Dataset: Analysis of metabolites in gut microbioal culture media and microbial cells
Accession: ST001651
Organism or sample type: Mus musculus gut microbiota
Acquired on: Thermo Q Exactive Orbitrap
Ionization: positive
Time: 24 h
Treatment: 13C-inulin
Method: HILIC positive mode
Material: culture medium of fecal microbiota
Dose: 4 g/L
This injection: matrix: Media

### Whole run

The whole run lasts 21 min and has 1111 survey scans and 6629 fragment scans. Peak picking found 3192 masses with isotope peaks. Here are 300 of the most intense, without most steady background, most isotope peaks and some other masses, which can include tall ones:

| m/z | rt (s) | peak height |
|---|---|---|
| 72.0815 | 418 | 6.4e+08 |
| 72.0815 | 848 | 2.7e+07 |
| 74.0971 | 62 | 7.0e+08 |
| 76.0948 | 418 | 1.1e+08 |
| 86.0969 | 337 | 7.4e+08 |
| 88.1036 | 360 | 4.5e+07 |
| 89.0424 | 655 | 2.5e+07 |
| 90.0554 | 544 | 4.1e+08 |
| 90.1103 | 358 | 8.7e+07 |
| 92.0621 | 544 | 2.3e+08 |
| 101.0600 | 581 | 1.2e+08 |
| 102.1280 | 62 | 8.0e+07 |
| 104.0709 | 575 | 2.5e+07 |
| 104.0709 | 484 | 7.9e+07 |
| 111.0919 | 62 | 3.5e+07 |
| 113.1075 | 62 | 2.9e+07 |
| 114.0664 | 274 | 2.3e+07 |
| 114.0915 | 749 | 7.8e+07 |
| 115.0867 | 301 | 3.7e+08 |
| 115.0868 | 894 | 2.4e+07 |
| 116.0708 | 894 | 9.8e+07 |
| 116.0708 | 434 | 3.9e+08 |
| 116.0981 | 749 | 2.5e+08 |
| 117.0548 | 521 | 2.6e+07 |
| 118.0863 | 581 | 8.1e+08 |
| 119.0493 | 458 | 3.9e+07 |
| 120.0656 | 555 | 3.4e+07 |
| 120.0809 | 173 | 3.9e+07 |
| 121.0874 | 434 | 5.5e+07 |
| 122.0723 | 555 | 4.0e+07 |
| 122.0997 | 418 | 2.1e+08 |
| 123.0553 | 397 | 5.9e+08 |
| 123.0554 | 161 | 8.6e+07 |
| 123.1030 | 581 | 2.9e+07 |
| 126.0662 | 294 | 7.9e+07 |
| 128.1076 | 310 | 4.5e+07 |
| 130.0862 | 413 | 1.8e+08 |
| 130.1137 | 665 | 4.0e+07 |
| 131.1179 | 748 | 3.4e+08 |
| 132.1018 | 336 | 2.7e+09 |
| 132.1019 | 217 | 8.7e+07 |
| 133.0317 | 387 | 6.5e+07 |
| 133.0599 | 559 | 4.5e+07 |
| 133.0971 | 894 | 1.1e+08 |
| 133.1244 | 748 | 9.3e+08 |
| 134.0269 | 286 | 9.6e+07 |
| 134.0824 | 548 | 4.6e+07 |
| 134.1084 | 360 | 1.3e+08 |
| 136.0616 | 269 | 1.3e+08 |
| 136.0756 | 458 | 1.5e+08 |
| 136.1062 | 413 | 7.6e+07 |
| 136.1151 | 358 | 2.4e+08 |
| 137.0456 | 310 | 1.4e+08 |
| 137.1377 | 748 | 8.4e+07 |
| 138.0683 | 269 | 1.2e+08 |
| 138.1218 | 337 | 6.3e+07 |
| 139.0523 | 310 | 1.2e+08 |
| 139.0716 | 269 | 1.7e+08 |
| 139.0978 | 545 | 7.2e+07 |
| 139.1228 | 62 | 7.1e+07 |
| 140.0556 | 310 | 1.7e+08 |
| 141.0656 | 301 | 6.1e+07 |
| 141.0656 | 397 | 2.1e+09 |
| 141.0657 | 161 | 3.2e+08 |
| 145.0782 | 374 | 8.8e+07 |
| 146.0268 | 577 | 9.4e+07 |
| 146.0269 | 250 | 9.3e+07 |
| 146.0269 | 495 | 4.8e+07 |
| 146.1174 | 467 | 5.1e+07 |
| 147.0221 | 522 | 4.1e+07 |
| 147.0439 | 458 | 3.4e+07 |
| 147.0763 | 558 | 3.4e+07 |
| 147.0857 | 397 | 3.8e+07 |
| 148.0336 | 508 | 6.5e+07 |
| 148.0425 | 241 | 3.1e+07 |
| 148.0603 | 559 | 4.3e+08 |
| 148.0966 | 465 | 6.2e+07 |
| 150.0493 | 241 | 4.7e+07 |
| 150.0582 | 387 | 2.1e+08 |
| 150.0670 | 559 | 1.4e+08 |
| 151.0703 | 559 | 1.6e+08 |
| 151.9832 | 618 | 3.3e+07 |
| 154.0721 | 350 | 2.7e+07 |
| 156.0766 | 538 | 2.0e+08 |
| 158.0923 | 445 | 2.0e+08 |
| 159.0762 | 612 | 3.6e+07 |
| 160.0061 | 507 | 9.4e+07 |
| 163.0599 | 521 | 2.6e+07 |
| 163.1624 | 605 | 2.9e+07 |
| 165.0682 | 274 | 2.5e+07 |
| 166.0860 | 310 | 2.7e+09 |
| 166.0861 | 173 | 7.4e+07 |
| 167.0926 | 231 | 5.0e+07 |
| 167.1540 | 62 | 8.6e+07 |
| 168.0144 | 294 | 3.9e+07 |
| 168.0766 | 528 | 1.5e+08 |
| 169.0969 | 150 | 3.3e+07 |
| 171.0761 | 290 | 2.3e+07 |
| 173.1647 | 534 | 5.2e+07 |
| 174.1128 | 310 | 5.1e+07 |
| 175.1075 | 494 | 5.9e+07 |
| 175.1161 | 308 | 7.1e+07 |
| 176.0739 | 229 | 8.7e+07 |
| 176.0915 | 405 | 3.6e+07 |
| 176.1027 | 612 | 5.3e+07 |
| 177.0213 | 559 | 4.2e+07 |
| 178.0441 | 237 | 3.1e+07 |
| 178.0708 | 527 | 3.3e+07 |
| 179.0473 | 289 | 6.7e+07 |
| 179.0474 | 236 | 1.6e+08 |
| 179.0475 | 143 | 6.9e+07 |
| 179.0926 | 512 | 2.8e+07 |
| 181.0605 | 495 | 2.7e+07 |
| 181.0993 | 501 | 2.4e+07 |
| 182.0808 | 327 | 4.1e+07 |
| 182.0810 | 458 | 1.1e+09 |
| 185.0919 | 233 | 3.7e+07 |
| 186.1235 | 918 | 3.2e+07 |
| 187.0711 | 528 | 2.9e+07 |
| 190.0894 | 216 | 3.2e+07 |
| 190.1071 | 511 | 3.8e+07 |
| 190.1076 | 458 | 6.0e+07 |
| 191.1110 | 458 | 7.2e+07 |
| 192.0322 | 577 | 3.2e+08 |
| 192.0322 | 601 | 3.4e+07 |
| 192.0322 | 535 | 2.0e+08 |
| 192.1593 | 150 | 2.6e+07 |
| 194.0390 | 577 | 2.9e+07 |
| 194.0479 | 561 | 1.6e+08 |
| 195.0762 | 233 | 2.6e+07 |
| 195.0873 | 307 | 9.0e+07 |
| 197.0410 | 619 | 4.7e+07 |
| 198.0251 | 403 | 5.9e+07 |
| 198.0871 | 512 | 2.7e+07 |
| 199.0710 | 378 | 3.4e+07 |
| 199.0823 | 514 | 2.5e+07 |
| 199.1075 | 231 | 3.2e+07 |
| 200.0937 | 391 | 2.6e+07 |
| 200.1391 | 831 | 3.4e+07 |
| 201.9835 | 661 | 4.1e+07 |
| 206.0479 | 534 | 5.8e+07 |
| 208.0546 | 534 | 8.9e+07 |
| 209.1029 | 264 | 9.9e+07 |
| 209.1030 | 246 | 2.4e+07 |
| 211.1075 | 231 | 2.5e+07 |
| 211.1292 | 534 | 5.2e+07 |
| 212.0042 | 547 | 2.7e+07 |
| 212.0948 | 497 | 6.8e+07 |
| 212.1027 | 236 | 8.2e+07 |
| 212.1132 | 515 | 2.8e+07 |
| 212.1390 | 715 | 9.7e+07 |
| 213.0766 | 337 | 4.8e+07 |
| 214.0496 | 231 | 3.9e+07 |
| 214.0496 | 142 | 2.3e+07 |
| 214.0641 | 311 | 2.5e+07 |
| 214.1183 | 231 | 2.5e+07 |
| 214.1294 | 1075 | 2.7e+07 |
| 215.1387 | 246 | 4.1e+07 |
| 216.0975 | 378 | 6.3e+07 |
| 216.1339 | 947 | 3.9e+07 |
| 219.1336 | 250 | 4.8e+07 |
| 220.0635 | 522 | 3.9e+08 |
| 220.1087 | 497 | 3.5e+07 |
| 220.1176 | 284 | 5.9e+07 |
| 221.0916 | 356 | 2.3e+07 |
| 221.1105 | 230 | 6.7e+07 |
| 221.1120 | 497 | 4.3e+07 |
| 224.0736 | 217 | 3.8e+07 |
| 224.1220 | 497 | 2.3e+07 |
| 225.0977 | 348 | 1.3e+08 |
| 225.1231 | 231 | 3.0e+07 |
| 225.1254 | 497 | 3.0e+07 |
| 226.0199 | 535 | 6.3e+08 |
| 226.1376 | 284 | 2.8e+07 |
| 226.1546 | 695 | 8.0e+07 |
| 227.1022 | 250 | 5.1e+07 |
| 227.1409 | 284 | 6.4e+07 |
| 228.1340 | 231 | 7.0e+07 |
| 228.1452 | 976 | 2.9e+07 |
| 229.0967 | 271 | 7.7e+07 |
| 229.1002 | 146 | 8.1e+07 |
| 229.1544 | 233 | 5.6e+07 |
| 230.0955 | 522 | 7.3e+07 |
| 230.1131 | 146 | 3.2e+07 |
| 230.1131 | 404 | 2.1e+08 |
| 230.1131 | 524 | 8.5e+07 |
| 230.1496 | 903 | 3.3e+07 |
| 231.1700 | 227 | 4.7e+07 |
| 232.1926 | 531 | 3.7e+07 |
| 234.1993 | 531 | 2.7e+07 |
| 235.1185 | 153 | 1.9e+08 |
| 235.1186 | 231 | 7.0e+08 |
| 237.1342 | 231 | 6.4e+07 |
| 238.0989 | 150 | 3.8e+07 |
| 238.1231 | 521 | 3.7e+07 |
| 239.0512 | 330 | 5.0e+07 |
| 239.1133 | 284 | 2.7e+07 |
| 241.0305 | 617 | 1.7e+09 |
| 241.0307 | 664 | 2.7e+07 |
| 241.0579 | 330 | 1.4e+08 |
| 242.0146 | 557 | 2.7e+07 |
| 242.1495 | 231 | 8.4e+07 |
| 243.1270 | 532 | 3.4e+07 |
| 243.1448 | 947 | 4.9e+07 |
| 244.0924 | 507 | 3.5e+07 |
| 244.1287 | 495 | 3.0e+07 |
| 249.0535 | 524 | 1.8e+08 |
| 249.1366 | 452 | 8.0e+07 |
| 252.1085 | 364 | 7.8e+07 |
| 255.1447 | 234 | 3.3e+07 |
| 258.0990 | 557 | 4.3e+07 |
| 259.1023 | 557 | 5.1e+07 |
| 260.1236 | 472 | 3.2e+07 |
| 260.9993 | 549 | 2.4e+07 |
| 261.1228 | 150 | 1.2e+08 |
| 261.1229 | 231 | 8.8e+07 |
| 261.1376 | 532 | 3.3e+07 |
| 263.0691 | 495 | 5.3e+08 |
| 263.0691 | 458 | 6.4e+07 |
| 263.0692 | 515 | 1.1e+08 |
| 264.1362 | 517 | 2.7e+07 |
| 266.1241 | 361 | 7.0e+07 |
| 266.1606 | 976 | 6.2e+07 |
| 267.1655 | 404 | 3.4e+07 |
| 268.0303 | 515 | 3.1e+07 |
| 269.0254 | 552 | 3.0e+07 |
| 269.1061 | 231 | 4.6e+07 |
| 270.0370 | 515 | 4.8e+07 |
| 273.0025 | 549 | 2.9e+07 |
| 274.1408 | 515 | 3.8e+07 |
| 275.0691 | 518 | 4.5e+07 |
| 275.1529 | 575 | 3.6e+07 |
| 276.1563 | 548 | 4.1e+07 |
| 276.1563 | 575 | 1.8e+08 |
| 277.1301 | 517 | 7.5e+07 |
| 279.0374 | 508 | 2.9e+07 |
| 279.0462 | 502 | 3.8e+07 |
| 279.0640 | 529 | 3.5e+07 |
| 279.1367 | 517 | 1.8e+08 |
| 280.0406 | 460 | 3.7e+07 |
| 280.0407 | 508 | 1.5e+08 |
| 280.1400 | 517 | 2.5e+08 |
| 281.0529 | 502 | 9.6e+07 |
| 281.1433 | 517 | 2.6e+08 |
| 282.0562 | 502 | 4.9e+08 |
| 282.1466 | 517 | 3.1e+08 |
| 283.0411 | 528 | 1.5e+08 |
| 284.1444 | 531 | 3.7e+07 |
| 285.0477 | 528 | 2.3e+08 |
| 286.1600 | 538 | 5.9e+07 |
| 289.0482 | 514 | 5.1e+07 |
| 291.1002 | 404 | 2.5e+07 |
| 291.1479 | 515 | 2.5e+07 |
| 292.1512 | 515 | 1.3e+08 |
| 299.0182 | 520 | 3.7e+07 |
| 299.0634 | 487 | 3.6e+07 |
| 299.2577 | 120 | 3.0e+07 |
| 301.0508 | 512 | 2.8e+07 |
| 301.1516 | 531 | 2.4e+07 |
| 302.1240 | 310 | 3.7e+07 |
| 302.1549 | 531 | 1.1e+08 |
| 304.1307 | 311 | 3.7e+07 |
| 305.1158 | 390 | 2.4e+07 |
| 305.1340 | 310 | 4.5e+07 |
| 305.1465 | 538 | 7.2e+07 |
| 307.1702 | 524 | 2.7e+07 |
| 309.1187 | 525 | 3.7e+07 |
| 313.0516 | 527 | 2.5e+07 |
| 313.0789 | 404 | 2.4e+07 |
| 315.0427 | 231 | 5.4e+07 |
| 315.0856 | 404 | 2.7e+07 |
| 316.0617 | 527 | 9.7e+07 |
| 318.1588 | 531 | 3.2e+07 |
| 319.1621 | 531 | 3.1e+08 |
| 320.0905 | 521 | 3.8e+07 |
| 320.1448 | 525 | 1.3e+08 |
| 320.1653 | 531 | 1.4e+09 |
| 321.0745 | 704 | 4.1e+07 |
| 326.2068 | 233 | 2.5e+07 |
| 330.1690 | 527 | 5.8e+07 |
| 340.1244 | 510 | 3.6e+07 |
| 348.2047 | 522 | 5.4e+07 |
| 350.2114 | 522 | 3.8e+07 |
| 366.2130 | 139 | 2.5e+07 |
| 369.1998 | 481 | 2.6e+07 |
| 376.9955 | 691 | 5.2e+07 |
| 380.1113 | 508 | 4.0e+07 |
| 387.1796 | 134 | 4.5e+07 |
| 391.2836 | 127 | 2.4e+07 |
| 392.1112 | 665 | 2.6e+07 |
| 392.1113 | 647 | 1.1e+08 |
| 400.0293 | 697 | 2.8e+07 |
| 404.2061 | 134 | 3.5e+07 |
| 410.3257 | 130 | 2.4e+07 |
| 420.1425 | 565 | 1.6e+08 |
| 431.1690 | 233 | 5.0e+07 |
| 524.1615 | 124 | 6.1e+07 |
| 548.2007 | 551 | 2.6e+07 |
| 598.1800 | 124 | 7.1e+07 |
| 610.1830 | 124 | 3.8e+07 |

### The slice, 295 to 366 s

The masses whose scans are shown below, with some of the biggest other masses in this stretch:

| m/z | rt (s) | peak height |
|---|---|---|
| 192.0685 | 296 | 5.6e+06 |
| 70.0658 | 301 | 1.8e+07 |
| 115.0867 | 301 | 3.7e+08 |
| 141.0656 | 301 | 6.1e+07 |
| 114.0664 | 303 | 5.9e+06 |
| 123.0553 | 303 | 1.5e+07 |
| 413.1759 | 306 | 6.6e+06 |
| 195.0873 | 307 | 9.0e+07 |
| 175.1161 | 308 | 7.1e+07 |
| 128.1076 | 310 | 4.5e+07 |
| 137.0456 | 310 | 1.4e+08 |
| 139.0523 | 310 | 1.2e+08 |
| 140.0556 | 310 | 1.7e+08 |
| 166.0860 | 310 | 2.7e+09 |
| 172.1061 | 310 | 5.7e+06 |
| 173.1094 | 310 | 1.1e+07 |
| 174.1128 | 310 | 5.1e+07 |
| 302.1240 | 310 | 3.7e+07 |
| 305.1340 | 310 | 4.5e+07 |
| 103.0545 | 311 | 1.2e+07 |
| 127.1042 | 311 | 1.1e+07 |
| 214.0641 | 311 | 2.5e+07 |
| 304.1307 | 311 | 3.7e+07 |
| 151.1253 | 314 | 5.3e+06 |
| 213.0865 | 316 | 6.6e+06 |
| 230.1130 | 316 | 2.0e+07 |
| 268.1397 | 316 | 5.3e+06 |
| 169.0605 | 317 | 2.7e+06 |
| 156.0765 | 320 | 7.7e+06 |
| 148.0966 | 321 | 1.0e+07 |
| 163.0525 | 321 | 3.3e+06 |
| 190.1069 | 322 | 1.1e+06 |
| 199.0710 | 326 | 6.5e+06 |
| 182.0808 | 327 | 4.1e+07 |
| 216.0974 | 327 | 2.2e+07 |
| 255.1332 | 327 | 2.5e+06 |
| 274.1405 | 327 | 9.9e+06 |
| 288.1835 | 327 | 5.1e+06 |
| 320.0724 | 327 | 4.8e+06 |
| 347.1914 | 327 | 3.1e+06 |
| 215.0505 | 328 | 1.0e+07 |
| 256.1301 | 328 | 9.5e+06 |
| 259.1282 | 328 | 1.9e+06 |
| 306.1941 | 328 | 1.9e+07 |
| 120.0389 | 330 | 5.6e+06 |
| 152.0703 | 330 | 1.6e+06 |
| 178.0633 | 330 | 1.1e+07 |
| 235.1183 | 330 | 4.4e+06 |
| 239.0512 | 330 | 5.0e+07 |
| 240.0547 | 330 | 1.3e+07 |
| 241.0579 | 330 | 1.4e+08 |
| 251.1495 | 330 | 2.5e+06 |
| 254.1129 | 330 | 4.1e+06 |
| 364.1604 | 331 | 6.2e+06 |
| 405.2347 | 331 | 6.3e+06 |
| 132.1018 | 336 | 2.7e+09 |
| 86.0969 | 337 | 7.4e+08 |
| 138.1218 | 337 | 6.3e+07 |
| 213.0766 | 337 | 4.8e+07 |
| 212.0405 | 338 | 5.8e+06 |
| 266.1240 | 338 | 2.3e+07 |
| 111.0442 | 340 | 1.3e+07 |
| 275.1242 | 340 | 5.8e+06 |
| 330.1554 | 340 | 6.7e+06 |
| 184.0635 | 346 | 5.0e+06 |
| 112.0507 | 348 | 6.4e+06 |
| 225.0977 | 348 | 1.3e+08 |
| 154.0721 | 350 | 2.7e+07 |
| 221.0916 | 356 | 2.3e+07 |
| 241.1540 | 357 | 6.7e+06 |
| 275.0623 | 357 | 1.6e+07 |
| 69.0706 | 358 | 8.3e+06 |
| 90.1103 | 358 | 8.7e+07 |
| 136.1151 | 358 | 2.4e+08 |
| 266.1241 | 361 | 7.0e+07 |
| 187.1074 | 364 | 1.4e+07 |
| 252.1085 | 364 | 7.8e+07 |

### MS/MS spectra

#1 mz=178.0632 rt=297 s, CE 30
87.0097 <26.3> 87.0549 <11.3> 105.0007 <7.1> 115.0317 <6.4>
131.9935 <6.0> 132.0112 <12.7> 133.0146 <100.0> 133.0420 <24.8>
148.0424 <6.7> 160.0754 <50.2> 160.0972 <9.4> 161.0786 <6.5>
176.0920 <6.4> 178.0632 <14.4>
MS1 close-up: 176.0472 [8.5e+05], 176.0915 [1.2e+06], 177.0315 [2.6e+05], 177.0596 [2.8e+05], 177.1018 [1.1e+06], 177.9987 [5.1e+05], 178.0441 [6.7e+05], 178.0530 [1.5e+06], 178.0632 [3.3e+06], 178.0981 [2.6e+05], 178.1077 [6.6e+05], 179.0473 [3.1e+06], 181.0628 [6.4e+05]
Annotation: By mass alone: 87.0549 C3H7N2O+. No confident formula. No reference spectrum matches. The spectrum may be mixed.

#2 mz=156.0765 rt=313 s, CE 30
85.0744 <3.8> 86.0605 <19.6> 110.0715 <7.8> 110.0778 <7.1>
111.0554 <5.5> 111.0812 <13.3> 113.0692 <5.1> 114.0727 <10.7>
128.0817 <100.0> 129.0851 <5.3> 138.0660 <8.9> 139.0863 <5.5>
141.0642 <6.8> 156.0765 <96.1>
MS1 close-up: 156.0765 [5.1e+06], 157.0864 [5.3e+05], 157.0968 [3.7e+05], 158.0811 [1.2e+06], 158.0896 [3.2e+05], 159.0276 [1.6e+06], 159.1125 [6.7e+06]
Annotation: The ion is C6H10N3O2+. May be an in-source fragment.
Peak assignments: 86.0605 = C4H8NO+ (loss of C2H2N2O); 110.0715 = C5H8N3+ (loss of CH2O2); 111.0554 = C5H7N2O+ (loss of CH3NO); 128.0817 = C5H10N3O+ (loss of CO); 138.0660 = C6H8N3O+ (loss of H2O); 156.0765 = precursor

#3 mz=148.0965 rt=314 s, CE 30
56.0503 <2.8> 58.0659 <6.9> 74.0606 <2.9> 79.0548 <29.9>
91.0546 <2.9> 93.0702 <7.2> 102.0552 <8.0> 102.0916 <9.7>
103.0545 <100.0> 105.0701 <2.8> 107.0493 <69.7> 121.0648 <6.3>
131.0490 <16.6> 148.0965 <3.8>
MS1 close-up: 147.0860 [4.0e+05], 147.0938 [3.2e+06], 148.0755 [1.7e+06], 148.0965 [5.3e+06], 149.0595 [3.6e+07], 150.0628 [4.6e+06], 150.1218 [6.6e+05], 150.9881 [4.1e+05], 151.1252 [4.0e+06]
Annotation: The ion is C6H14NO3+. Much of the strong signal is not assigned to this ion.

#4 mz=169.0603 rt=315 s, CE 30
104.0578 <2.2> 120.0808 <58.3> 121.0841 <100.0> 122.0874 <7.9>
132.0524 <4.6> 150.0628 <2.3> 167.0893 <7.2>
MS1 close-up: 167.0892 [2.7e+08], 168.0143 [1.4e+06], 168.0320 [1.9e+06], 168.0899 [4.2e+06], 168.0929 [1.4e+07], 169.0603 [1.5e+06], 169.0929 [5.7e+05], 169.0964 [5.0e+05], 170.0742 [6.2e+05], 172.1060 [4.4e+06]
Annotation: Tentative composition C7H9N2O3+. May be an in-source fragment. Much of the strong signal is not assigned to this ion.

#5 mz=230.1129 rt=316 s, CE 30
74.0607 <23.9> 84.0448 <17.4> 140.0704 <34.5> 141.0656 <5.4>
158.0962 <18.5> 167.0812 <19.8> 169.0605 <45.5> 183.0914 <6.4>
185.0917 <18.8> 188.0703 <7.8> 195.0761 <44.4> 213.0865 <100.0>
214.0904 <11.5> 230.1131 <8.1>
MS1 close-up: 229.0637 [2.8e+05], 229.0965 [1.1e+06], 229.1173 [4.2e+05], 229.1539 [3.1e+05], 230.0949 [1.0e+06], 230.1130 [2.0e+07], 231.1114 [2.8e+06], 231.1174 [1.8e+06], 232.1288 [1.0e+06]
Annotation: Tentative composition C9H16N3O4+.
Peak assignments: 74.0607 = C3H8NO+; 84.0448 = C4H6NO+; 140.0704 = C7H10NO2+ (loss of C2H6N2O2); 141.0656 = C6H9N2O2+ (loss of C3H7NO2); 167.0812 = C8H11N2O2+ (loss of CH5NO2); 169.0605 = C7H9N2O3+ (loss of C2H7NO); 185.0917 = C8H13N2O3+ (loss of CH3NO); 195.0761 = C9H11N2O3+ (loss of H2O + NH3); 213.0865 = C9H13N2O4+ (loss of NH3); 230.1131 = precursor

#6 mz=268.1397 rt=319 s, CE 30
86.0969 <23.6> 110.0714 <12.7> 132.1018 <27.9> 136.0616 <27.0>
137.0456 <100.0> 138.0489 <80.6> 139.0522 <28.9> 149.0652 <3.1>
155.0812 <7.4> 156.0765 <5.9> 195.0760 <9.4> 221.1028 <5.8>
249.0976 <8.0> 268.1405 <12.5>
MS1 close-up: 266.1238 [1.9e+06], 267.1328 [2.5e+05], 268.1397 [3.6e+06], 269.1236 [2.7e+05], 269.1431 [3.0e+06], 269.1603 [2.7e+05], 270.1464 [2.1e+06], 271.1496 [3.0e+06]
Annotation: By mass alone: 156.0765 C6H10N3O2+, 137.0456 C5H5N4O+, 136.0616 C5H6N5+, 132.1018 C6H14NO2+, 110.0714 C5H8N3+, 86.0969 C5H12N+. No confident formula. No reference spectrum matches.

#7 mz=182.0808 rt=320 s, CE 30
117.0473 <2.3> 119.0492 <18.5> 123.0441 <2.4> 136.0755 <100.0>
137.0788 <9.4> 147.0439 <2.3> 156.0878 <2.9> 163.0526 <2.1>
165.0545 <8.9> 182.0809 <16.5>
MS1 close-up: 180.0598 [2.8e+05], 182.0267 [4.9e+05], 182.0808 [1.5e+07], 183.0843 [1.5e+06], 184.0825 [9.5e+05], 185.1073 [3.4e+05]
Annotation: Likely Tyrosine, NC(Cc1ccc(O)cc1)C(=O)O or a close isomer (C9H11NO3, [M+H]+). Likely class: Carboxylic acids and derivatives.
Chance of each structure for C9H11NO3 [M+H]+: Tyrosine, NC(Cc1ccc(O)cc1)C(=O)O: 0.44; not listed: 0.56
Peak assignments: 119.0492 = C8H7O+ (loss of CH5NO2); 136.0755 = C8H10NO+ (loss of CH2O2); 165.0545 = C9H9O3+ (loss of NH3); 182.0809 = precursor

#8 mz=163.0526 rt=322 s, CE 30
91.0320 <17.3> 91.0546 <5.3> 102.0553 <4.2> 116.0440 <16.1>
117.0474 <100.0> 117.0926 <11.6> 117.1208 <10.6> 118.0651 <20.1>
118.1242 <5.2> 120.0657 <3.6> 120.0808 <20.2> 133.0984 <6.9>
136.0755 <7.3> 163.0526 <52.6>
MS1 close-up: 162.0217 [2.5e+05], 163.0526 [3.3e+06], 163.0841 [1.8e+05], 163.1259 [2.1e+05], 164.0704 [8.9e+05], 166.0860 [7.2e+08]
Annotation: Tentative composition C5H11N2O2S+. This spectrum alone may not be enough to confirm it.
Chance of each structure for C5H10N2O2S [M+H]+: 2-amino-3-(2-iminoethylsulfanyl)propanoic acid, N=CCSCC(N)C(=O)O: 0.10; NCC1NC(C(=O)O)CS1 (in silico): 0.03; not listed: 0.87
Peak assignments: 91.0320 = C2H7N2S+ (loss of C3H4O2); 102.0553 = C4H8NO2+ (loss of CH3NS); 117.0474 = C4H9N2S+ (loss of CH2O2); 163.0526 = precursor

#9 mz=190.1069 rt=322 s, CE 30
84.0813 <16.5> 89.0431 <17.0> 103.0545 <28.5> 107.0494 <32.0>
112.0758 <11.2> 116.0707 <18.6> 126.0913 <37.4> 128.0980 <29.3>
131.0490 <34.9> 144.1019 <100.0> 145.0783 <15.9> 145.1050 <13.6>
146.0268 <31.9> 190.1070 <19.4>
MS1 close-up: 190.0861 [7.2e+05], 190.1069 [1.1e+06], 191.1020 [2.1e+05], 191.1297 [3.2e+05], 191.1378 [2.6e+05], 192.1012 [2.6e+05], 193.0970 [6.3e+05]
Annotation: The ion is C8H16NO4+.
Peak assignments: 84.0813 = C5H10N+; 107.0494 = C7H7O+; 112.0758 = C6H10NO+ (loss of C2H6O3); 116.0707 = C5H10NO2+ (loss of C3H6O2); 126.0913 = C7H12NO+ (loss of CH2O2 + H2O); 144.1019 = C7H14NO2+ (loss of CH2O2); 190.1070 = precursor

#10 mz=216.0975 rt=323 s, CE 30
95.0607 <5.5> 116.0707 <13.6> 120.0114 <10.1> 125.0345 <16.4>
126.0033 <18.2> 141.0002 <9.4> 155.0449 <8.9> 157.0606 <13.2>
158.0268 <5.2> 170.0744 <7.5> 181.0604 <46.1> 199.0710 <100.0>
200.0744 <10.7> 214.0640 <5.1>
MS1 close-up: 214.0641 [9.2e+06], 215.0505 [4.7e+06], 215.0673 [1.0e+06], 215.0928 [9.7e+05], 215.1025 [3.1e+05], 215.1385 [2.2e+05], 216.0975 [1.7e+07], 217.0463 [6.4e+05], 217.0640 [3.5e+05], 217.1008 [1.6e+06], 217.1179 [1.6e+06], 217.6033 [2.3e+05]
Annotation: Ion C8H14N3O4+, likely [M+H]+ of C8H13N3O4; structure open.
Peak assignments: 95.0607 = C5H7N2+; 116.0707 = C5H10NO2+; 125.0345 = C5H5N2O2+ (loss of C3H9NO2); 155.0449 = C6H7N2O3+ (loss of C2H7NO); 157.0606 = C6H9N2O3+ (loss of C2H5NO); 181.0604 = C8H9N2O3+ (loss of H2O + NH3); 199.0710 = C8H11N2O4+ (loss of NH3)

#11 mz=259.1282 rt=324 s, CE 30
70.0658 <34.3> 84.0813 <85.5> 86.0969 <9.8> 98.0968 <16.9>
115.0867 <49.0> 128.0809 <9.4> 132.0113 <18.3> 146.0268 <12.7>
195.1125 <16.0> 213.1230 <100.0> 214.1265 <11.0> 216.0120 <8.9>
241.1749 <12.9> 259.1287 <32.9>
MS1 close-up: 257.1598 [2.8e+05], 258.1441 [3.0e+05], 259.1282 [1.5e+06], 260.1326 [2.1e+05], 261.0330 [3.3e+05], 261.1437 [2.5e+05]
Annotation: Ion C11H19N2O5+, likely [M+H]+ of C11H18N2O5; structure open.
Peak assignments: 70.0658 = C4H8N+; 84.0813 = C5H10N+; 86.0969 = C5H12N+; 98.0968 = C6H12N+; 115.0867 = C5H11N2O+; 195.1125 = C10H15N2O2+ (loss of CH2O2 + H2O); 213.1230 = C10H17N2O3+ (loss of CH2O2); 259.1287 = precursor

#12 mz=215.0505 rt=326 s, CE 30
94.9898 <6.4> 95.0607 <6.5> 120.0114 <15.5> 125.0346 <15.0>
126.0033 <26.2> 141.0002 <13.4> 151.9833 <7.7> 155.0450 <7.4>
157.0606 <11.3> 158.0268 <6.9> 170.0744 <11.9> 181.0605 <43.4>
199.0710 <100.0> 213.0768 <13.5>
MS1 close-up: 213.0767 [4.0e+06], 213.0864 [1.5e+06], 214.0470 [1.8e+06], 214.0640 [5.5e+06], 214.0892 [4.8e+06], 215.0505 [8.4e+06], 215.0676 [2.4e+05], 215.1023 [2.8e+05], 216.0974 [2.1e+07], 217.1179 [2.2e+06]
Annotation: By mass alone: 95.0607 C5H7N2+. No confident formula. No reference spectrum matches.

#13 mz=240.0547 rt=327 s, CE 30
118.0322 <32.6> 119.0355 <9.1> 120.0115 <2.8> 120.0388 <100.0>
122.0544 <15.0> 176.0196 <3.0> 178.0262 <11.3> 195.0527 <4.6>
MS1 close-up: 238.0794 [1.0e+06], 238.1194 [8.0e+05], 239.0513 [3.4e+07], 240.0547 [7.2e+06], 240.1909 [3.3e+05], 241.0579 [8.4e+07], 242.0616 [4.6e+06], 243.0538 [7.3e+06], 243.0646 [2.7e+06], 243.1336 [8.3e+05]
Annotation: Tentative composition C7H15N2O3S2+. What was isolated is the M+1 isotope of that ion.

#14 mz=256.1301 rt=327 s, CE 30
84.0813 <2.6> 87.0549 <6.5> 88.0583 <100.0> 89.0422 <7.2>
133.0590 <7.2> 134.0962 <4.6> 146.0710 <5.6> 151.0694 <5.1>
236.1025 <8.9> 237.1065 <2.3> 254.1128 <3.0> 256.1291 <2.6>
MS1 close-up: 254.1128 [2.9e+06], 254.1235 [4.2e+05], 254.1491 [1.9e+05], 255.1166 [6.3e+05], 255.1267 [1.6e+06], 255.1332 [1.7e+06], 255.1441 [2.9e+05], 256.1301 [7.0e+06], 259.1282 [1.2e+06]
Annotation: By mass alone: 87.0549 C3H7N2O+. No confident formula. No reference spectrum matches.

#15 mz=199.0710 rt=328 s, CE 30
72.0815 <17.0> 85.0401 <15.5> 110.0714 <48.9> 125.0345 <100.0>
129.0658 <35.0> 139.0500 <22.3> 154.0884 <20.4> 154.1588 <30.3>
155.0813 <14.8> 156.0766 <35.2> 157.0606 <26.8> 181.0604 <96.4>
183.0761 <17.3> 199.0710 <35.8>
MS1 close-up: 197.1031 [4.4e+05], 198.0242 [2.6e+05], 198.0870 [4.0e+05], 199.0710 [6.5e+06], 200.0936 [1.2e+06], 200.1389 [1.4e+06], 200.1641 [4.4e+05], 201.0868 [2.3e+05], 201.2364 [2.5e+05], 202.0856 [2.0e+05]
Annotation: Comes out with scan 10, and the two masses fit one molecule, C8H13N3O4, as [M+H]+ there and [M+H-NH3]+ here. So this ion is probably C8H11N2O4+.
Peak assignments: 85.0401 = C3H5N2O+; 125.0345 = C5H5N2O2+ (loss of C3H6O2); 129.0658 = C5H9N2O2+ (loss of C3H2O2); 139.0500 = C6H7N2O2+ (loss of C2H4O2); 155.0813 = C7H11N2O2+ (loss of CO2); 157.0606 = C6H9N2O3+ (loss of C2H2O); 181.0604 = C8H9N2O3+ (loss of H2O); 199.0710 = precursor

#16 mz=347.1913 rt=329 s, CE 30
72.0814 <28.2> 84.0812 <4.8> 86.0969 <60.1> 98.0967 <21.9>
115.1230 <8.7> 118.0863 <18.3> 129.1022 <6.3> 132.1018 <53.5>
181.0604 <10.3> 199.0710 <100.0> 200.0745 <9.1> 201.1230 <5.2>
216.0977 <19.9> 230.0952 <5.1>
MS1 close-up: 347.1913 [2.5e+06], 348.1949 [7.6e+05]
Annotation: Tentative composition C14H27N4O6+.
Peak assignments: 72.0814 = C4H10N+; 84.0812 = C5H10N+; 86.0969 = C5H12N+; 98.0967 = C6H12N+; 115.1230 = C6H15N2+; 118.0863 = C5H12NO2+; 129.1022 = C6H13N2O+; 132.1018 = C6H14NO2+; 181.0604 = C8H9N2O3+; 199.0710 = C8H11N2O4+; 201.1230 = C9H17N2O3+; 216.0977 = C8H14N3O4+

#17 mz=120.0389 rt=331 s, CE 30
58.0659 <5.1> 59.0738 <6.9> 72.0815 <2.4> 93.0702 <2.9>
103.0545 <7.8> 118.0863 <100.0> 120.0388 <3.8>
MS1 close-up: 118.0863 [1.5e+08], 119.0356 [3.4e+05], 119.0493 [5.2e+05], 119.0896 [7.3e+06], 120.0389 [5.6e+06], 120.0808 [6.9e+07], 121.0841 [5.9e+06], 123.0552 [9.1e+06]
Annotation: No confident formula. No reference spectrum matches. The spectrum may be mixed.

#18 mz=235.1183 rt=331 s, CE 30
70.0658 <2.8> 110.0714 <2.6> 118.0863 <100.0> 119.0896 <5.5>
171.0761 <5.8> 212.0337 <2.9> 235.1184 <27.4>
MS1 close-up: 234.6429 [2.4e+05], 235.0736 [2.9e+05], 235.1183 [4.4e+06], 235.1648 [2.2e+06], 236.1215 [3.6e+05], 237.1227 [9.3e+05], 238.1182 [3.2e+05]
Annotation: Tentative composition C11H15N4O2+. Another ion of the same compound would help confirm this.
Peak assignments: 118.0863 = C5H12NO2+; 235.1184 = precursor

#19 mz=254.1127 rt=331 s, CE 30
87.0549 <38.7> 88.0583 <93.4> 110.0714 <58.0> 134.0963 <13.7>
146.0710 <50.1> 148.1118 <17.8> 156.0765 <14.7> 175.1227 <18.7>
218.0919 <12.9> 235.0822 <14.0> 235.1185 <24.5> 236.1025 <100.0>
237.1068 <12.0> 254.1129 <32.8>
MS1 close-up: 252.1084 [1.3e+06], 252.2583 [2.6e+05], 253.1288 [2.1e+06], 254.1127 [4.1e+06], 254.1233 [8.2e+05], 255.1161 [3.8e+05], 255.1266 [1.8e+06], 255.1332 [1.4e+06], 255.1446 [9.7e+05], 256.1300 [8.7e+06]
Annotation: Precursor loses H2O to 236.1025, 2 H2O to 218.0919. By mass alone: 156.0765 C6H10N3O2+, 146.0710 C8H8N3+, 110.0714 C5H8N3+, 87.0549 C3H7N2O+. No confident formula. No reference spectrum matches.

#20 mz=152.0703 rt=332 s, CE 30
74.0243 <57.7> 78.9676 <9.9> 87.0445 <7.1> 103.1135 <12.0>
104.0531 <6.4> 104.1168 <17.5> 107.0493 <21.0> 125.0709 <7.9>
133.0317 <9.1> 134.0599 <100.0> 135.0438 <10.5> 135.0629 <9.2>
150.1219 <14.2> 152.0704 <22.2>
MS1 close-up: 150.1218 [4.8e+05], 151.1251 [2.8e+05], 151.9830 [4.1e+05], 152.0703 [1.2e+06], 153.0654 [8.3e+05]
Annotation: The ion is C8H10NO2+.
Chance of each structure for C8H9NO2 [M+H]+: 2-Amino-3-methylbenzoic acid, Cc1cccc(C(=O)O)c1N: 0.10; N-Methylanthranilic Acid, CNc1ccccc1C(=O)O: 0.03; not listed: 0.87
Peak assignments: 74.0243 = C2H4NO2+ (loss of C6H6); 87.0445 = C4H7O2+ (loss of C4H3N); 107.0493 = C7H7O+ (loss of CH3NO); 134.0599 = C8H8NO+ (loss of H2O); 135.0438 = C8H7O2+ (loss of NH3); 152.0704 = precursor

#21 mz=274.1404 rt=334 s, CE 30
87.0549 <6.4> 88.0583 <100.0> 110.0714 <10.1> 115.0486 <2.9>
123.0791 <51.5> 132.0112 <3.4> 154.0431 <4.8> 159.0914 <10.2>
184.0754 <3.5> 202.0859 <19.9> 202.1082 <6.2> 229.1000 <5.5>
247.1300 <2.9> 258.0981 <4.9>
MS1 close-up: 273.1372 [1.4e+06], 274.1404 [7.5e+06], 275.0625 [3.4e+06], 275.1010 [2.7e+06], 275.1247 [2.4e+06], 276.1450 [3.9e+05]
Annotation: By mass alone: 110.0714 C5H8N3+, 87.0549 C3H7N2O+. No confident formula. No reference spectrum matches.

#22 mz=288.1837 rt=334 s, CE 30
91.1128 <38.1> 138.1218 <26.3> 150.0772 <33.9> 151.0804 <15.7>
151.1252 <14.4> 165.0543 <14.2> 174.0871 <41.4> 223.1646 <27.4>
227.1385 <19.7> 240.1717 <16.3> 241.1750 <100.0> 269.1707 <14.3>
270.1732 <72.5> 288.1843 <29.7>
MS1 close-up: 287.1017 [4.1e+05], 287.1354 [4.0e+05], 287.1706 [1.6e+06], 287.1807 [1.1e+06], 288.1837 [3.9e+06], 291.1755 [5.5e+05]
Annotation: Precursor loses H2O to 270.1732. By mass alone: 150.0772 C6H8N5+. No confident formula. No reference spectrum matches.

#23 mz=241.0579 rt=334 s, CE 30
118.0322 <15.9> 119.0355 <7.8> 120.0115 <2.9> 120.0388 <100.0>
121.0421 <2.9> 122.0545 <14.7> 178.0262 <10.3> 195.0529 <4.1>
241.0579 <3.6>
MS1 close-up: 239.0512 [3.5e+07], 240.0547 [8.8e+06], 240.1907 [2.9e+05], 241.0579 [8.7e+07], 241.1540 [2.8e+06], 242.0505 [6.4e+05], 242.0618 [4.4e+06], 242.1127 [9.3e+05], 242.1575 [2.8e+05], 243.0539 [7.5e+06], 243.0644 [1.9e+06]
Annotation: Tentative composition C7H15N2O3S2+. What was isolated is the M+2 isotope of that ion.

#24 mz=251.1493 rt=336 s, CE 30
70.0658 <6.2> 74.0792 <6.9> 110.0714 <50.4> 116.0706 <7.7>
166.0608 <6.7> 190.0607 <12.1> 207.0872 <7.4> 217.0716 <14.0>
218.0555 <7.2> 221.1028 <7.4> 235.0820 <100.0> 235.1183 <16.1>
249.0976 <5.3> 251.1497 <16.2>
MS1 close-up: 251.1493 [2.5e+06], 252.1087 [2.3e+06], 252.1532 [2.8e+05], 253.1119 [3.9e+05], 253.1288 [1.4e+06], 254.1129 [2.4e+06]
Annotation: By mass alone: 116.0706 C5H10NO2+, 110.0714 C5H8N3+, 70.0658 C4H8N+. No confident formula. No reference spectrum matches.

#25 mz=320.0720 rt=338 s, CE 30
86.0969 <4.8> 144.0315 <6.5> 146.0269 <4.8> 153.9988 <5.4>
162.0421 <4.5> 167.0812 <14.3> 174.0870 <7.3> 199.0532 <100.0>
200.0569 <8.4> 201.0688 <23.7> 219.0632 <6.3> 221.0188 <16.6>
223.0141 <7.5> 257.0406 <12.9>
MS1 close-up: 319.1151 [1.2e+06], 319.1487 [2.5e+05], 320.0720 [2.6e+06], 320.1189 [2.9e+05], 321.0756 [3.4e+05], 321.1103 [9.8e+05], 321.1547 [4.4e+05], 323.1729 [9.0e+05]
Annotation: By mass alone: 174.0870 C6H12N3O3+. Tentative formulas, best first: C11H18N3O4S2+, score 0.18. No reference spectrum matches.

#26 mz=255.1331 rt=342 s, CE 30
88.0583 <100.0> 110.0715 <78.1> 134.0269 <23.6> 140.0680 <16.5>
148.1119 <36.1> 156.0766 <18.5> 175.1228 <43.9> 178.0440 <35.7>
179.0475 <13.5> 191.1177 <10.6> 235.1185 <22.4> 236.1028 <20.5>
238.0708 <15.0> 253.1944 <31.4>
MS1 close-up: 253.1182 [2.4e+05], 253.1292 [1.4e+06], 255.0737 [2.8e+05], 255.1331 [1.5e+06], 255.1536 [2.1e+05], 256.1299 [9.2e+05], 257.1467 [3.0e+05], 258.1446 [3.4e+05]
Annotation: Precursor loses CH2O2 + H2O to 191.1177. By mass alone: 148.1119 C10H14N+, 110.0715 C5H8N3+. No confident formula. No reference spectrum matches.

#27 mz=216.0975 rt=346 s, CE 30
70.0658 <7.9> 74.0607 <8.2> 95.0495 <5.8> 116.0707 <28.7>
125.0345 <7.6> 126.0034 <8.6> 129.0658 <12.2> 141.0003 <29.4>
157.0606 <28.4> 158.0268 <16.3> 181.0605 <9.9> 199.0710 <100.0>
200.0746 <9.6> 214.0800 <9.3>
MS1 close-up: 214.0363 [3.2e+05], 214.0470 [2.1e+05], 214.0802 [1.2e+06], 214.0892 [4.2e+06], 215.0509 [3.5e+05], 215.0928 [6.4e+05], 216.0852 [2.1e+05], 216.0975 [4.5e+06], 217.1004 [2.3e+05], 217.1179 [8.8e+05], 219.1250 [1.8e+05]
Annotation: Ion C8H14N3O4+, likely [M+H]+ of C8H13N3O4; structure open.
Peak assignments: 70.0658 = C4H8N+; 74.0607 = C3H8NO+; 95.0495 = C6H7O+; 116.0707 = C5H10NO2+; 125.0345 = C5H5N2O2+ (loss of C3H9NO2); 129.0658 = C5H9N2O2+ (loss of C3H5NO2); 157.0606 = C6H9N2O3+ (loss of C2H5NO); 181.0605 = C8H9N2O3+ (loss of H2O + NH3); 199.0710 = C8H11N2O4+ (loss of NH3)

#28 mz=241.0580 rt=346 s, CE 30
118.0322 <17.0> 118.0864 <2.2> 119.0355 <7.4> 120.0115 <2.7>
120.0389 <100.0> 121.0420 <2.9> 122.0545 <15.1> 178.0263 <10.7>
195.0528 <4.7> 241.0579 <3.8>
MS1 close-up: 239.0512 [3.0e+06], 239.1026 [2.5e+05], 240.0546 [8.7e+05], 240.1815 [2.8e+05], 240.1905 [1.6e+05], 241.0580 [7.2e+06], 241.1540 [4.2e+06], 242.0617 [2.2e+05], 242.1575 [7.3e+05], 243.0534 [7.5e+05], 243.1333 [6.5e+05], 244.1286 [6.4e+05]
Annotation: Tentative composition C7H15N2O3S2+. What was isolated is the M+2 isotope of that ion.

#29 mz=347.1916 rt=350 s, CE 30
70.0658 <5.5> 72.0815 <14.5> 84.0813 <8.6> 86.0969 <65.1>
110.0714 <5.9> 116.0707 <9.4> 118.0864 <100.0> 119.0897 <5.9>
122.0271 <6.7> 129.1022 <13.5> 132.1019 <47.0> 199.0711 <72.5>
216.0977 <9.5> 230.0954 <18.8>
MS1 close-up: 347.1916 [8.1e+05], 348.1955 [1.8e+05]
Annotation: Tentative composition C14H27N4O6+.
Peak assignments: 70.0658 = C4H8N+; 72.0815 = C4H10N+; 84.0813 = C5H10N+; 86.0969 = C5H12N+; 110.0714 = C5H8N3+; 116.0707 = C5H10NO2+; 118.0864 = C5H12NO2+; 129.1022 = C6H13N2O+; 132.1019 = C6H14NO2+; 199.0711 = C8H11N2O4+; 216.0977 = C8H14N3O4+

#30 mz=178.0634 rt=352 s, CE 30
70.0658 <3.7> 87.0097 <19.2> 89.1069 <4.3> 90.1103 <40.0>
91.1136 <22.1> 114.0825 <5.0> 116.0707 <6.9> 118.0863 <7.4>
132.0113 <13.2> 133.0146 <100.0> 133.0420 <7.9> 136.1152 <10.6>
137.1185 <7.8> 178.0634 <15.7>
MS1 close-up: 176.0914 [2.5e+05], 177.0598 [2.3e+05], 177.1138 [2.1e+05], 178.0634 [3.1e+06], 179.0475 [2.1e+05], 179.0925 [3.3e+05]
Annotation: By mass alone: 118.0863 C5H12NO2+, 116.0707 C5H10NO2+. No confident formula. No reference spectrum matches.

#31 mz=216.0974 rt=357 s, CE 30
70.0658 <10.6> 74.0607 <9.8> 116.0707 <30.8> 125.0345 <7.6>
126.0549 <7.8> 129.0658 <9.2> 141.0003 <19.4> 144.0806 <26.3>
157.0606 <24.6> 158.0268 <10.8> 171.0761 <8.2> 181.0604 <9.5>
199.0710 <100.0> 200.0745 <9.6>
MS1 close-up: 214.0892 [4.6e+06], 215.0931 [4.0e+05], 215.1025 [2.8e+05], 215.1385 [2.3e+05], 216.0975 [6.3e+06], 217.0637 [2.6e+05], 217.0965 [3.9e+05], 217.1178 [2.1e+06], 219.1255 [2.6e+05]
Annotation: Ion C8H14N3O4+, likely [M+H]+ of C8H13N3O4; structure open.
Peak assignments: 70.0658 = C4H8N+; 74.0607 = C3H8NO+; 116.0707 = C5H10NO2+; 125.0345 = C5H5N2O2+ (loss of C3H9NO2); 126.0549 = C6H8NO2+ (loss of C2H6N2O2); 129.0658 = C5H9N2O2+ (loss of C3H5NO2); 157.0606 = C6H9N2O3+ (loss of C2H5NO); 171.0761 = C7H11N2O3+ (loss of CH3NO); 181.0604 = C8H9N2O3+ (loss of H2O + NH3); 199.0710 = C8H11N2O4+ (loss of NH3)

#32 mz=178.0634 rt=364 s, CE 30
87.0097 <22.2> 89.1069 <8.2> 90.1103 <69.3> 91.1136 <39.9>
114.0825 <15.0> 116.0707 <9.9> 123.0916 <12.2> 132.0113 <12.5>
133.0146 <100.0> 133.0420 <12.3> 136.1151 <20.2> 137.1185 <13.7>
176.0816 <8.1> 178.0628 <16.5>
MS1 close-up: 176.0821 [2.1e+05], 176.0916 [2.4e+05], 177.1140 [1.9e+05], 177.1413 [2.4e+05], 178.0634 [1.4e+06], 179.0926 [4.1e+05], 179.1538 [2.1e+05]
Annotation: Precursor loses CH3NO to 133.0420. By mass alone: 116.0707 C5H10NO2+. No confident formula. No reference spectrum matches.

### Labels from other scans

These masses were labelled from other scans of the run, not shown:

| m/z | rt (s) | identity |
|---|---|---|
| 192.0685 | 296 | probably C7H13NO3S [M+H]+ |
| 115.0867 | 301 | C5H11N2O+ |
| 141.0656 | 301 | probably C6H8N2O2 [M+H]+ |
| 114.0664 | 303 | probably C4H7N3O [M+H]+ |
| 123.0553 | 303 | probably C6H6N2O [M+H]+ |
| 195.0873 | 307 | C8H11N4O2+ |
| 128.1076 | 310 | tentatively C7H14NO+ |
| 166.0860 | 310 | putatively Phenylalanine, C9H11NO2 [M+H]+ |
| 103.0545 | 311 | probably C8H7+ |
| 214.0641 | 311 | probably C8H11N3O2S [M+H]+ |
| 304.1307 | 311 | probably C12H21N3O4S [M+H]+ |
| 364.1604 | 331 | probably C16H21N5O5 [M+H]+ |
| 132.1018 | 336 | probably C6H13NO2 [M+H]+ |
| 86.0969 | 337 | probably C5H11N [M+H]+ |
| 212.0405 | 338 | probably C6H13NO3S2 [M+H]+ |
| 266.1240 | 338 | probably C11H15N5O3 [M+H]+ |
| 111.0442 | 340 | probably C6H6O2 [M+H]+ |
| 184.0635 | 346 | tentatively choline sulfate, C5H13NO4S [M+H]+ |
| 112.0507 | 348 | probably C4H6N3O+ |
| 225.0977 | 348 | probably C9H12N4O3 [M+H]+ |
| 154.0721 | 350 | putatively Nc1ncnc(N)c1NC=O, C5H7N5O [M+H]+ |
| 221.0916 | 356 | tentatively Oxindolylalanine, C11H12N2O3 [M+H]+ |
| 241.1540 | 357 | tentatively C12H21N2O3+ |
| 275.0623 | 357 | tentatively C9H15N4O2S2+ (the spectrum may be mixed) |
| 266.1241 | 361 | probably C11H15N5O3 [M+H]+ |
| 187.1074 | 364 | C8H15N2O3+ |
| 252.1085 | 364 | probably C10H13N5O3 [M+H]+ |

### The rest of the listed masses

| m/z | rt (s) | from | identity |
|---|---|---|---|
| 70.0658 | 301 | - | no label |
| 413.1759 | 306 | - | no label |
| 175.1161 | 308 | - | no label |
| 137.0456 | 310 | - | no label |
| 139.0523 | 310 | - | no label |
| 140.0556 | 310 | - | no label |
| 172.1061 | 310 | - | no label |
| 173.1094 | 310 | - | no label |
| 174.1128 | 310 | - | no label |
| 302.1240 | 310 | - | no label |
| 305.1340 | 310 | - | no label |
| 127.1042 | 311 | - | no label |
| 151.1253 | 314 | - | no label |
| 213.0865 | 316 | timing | probably an in-source fragment of the molecule that gives 230.1130 (tentatively C9H16N3O4+) |
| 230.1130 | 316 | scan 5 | tentatively C9H16N3O4+ |
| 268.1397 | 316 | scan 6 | no label |
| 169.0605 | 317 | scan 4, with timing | C7H9N2O3+, probably an in-source fragment of the molecule that gives 230.1130 (tentatively C9H16N3O4+) |
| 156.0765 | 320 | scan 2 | probably C6H10N3O2+ |
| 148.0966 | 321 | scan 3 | probably C6H14NO3+ (the spectrum may be mixed) |
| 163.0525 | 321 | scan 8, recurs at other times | tentatively C5H11N2O2S+ (perhaps background, or a peak's tail) |
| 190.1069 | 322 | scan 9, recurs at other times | C8H16NO4+ (perhaps background, or a peak's tail) |
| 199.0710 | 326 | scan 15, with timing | probably [M+H-NH3]+ of the molecule that gives 216.0974 (C8H13N3O4) |
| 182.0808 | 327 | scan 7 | likely Tyrosine or an isomer, C9H11NO3 [M+H]+ |
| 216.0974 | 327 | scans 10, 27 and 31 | probably C8H13N3O4 [M+H]+ |
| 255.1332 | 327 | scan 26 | no label |
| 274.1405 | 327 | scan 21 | no label |
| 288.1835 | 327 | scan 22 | no label |
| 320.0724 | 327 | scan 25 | no label |
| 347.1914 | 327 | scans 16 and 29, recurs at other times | tentatively C14H27N4O6+ (perhaps background, or a peak's tail) |
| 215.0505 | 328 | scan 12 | no label |
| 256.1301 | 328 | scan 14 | no label |
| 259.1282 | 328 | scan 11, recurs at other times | probably C11H18N2O5 [M+H]+ (perhaps background, or a peak's tail) |
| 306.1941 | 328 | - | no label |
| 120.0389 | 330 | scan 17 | no label |
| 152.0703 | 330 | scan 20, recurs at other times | C8H10NO2+ (perhaps background, or a peak's tail) |
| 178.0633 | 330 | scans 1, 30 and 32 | no label |
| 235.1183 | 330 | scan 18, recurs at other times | tentatively C11H15N4O2+ (perhaps background, or a peak's tail) |
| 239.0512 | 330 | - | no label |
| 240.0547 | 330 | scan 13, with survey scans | probably an isotope peak of 239.0512 |
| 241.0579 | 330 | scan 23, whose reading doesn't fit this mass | no label |
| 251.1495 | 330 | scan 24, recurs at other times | no label (perhaps background, or a peak's tail) |
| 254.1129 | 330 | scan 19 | no label |
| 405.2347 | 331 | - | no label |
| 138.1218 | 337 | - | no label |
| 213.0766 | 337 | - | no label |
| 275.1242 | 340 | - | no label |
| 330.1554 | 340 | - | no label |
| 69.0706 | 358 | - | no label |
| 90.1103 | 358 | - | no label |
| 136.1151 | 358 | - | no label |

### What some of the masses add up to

- At 327 s, 2 masses probably come from one molecule, C8H13N3O4: 216.0974 [M+H]+ and 199.0710 [M+H-NH3]+.